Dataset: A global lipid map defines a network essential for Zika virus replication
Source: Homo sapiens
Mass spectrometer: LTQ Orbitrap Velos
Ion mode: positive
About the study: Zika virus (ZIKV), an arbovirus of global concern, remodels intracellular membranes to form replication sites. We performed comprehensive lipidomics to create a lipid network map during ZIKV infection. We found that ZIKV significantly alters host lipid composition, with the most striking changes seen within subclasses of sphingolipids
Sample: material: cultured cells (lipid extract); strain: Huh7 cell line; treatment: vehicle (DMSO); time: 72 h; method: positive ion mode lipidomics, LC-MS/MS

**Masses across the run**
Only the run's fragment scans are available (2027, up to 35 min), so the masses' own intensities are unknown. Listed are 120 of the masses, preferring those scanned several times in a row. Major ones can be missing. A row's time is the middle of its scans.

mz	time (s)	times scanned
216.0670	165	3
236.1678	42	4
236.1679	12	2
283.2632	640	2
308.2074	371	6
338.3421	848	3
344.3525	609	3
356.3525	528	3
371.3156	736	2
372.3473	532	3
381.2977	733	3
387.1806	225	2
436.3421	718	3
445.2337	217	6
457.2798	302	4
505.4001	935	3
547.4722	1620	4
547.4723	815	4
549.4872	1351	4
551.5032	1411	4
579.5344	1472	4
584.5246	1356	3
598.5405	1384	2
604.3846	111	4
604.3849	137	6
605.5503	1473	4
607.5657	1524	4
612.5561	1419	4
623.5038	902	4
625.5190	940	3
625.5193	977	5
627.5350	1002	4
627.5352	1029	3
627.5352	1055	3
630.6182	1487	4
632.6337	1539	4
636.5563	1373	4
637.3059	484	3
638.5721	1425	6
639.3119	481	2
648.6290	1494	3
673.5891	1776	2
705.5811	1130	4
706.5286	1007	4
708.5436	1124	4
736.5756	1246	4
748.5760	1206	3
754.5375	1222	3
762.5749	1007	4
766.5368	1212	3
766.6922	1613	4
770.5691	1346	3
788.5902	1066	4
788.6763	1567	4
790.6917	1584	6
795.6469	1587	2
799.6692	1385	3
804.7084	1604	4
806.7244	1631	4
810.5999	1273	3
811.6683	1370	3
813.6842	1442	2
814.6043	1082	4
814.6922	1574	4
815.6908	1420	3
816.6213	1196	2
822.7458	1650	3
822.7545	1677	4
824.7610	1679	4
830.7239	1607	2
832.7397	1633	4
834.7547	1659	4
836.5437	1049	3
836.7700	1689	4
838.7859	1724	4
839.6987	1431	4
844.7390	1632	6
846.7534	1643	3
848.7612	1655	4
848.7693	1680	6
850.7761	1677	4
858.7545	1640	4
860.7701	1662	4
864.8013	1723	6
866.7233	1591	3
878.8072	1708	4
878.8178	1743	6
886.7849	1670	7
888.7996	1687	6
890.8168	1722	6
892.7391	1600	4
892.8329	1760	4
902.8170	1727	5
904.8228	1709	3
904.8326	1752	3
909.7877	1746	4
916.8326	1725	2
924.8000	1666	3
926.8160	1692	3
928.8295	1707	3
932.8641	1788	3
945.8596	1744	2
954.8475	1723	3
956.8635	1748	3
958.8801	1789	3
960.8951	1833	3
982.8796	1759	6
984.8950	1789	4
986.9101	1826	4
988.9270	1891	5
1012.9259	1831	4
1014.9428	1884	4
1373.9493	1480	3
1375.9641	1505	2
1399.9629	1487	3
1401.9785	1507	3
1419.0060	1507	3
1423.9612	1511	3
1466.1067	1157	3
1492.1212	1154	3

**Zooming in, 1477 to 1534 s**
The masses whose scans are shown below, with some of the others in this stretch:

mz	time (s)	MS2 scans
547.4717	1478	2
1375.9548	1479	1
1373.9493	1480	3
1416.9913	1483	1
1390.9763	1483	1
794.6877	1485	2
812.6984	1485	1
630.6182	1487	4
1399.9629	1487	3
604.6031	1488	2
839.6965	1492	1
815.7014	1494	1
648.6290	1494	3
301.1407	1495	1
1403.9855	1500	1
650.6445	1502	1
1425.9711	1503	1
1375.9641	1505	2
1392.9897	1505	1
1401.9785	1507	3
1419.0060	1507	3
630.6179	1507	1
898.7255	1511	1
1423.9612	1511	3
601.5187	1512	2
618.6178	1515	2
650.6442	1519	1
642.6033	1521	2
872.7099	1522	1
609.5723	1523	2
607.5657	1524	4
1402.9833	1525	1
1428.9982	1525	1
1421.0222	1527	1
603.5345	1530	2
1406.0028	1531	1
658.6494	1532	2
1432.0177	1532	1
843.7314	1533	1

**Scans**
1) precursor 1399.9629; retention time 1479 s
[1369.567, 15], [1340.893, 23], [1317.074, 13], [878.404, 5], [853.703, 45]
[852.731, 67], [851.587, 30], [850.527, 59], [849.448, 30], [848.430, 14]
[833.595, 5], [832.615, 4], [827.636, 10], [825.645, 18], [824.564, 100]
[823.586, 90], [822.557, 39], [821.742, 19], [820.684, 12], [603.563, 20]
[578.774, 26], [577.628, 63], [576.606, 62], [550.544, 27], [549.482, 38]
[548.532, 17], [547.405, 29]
Best ion formula, uncertain: C77H141O17P2+. Another ion of the same compound would help confirm this. Some main peaks are unassigned, so the spectrum may be mixed.

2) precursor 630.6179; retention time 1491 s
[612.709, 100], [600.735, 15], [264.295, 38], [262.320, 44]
Ion formula C42H80NO2+; adduct and structure open. This scan alone may not settle the call. Some main peaks are unassigned, so the spectrum may be mixed.

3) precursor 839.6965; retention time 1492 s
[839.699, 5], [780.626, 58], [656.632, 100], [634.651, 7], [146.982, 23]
Fragments: 780.626 C44H88NNaO6P+, 634.651 C42H84NO2+, 146.982 C2H5NaO4P+. Likely formula C47H97N2O6P ([M+Na]+, ion C47H97N2NaO6P+). (p = 0.76) Class: Sphingolipids.

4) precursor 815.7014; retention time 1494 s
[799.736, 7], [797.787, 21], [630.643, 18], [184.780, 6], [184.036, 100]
Best ion formula, uncertain: C47H96N2O6P+.

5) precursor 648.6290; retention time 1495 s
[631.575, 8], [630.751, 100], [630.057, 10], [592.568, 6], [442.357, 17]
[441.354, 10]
Ion formula C42H82NO3+; adduct and structure open. This scan alone may not settle the call. Some main peaks are unassigned, so the spectrum may be mixed.

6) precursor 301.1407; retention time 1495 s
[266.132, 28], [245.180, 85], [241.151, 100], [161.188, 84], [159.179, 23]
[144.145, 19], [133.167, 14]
Best ion formula, uncertain: C16H22NaO4+. This scan alone may not settle the call.

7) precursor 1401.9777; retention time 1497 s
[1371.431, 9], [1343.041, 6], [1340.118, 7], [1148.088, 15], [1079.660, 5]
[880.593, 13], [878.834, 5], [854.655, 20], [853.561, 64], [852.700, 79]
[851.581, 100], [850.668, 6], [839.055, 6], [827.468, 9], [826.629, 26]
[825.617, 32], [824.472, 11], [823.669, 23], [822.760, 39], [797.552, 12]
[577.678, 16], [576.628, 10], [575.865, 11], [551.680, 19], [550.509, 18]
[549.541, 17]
Best ion formula, uncertain: C77H143O17P2+. Another ion of the same compound would help confirm this. Some main peaks are unassigned, so the spectrum may be mixed.

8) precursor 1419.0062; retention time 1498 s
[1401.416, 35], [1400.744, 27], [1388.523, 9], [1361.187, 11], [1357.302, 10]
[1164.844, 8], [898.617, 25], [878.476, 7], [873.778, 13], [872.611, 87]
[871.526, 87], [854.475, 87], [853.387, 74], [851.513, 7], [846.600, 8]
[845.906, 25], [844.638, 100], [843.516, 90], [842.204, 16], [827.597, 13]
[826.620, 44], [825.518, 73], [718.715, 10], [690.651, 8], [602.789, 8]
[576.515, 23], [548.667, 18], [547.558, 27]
Best ion formula, uncertain: C77H146NO17P2+. This scan alone may not settle the call. Some main peaks are unassigned, so the spectrum may be mixed.

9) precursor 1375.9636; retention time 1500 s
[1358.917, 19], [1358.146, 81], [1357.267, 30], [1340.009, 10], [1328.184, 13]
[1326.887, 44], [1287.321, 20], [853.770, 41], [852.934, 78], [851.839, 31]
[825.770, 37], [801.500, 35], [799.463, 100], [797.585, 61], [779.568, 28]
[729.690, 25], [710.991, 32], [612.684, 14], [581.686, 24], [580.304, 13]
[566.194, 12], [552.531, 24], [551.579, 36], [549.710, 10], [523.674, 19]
Best ion formula, uncertain: C75H141O17P2+. Another ion of the same compound would help confirm this.

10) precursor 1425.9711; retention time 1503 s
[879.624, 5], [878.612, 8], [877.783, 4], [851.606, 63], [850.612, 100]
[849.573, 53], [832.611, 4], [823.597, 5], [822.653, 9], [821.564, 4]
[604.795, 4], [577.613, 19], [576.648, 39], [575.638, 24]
Best ion formula, uncertain: C77H144NaO17P2+. This scan alone may not settle the call. Some main peaks are unassigned, so the spectrum may be mixed.

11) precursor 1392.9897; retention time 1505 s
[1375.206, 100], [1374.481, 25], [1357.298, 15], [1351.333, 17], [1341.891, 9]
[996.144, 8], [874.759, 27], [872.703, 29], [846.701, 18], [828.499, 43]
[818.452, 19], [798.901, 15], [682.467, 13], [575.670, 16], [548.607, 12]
Best ion formula, uncertain: C75H144NO17P2+. This scan alone may not settle the call.

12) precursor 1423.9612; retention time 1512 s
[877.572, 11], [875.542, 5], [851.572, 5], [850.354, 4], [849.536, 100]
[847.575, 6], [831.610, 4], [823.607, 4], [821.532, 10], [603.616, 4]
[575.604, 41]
Best ion formula, uncertain: C77H142NaO17P2+. This scan alone may not settle the call. Some main peaks are unassigned, so the spectrum may be mixed.

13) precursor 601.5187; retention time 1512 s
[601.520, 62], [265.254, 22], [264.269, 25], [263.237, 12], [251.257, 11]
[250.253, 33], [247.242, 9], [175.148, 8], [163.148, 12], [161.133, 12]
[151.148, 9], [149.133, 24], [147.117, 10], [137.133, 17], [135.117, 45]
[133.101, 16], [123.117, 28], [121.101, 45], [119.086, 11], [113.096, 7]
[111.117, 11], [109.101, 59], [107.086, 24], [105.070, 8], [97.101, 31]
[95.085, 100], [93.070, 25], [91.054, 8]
Assigned ions: 135.117 C10H15+, 109.101 C8H13+, 95.085 C7H11+. Likely formula C39H70O5 ([M+H-H2O]+, ion C39H69O4+). (p = 0.83)

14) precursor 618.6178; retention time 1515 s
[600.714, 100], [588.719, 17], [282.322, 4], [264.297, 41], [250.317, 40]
Ion formula C41H80NO2+; adduct and structure open. This scan alone may not settle the call. Some main peaks are unassigned, so the spectrum may be mixed.

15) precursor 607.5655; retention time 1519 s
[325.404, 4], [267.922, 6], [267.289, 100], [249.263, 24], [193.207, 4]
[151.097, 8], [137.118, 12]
Ion formula C39H75O4+; adduct and structure open. This scan alone may not settle the call.

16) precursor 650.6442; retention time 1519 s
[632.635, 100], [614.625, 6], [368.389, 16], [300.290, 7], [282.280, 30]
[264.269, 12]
Peaks explained: 632.635 C42H82NO2+, 282.280 C18H36NO+. Tentatively the lipid Cer 42:1;O2 (C42H83NO3, [M+H]+). (p = 0.57)

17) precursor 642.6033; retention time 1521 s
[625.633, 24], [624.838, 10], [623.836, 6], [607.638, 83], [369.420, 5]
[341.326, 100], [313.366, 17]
Best ion formula, uncertain: C39H80NO5+.

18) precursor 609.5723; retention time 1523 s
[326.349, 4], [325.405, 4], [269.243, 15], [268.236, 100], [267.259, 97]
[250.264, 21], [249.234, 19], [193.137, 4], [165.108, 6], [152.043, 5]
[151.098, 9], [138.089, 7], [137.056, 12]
Best ion formula, uncertain: C39H75O4+. The selected precursor is its M+2 isotope peak.

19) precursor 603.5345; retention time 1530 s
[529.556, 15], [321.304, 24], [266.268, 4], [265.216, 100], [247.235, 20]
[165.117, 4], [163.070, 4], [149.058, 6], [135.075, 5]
Best ion formula, uncertain: C39H71O4+. (p = 0.66)

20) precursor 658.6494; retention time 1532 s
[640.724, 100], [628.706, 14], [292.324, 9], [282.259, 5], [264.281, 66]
Ion formula C44H84NO2+; adduct and structure open. This scan alone may not settle the call. Some main peaks are unassigned, so the spectrum may be mixed.

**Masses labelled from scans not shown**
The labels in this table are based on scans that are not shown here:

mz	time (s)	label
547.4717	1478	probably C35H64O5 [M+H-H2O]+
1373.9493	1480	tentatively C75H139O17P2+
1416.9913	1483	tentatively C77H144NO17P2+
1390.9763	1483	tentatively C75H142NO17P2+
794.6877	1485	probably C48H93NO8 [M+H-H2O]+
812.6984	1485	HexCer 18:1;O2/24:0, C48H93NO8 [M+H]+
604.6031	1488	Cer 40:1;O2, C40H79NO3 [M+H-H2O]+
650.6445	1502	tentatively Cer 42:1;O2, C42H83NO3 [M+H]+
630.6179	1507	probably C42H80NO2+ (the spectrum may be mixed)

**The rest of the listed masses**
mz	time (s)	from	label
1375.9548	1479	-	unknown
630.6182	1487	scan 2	probably C42H80NO2+ (the spectrum may be mixed)
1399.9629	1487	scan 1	tentatively C77H141O17P2+ (the spectrum may be mixed)
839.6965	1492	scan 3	probably C47H97N2O6P [M+Na]+
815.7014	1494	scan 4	tentatively C47H96N2O6P+
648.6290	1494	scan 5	probably C42H82NO3+ (the spectrum may be mixed)
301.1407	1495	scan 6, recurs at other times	tentatively C16H22NaO4+ (perhaps background, or a peak's tail)
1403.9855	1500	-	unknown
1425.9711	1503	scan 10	tentatively C77H144NaO17P2+ (the spectrum may be mixed)
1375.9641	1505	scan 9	tentatively C75H141O17P2+
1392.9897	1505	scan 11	tentatively C75H144NO17P2+
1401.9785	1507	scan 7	tentatively C77H143O17P2+ (the spectrum may be mixed)
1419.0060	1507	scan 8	tentatively C77H146NO17P2+ (the spectrum may be mixed)
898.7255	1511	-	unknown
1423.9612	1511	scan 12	tentatively C77H142NaO17P2+ (the spectrum may be mixed)
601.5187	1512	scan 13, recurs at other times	probably C39H70O5 [M+H-H2O]+ (perhaps background, or a peak's tail)
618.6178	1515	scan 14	probably C41H80NO2+ (the spectrum may be mixed)
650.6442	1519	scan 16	tentatively Cer 42:1;O2, C42H83NO3 [M+H]+
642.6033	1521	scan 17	tentatively C39H80NO5+
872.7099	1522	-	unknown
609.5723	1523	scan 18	perhaps an isotope peak of C39H75O4+
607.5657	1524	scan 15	probably C39H75O4+
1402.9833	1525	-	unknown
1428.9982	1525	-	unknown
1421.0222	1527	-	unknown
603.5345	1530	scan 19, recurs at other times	tentatively C39H71O4+ (perhaps background, or a peak's tail)
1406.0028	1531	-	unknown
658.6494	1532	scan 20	probably C44H84NO2+ (the spectrum may be mixed)
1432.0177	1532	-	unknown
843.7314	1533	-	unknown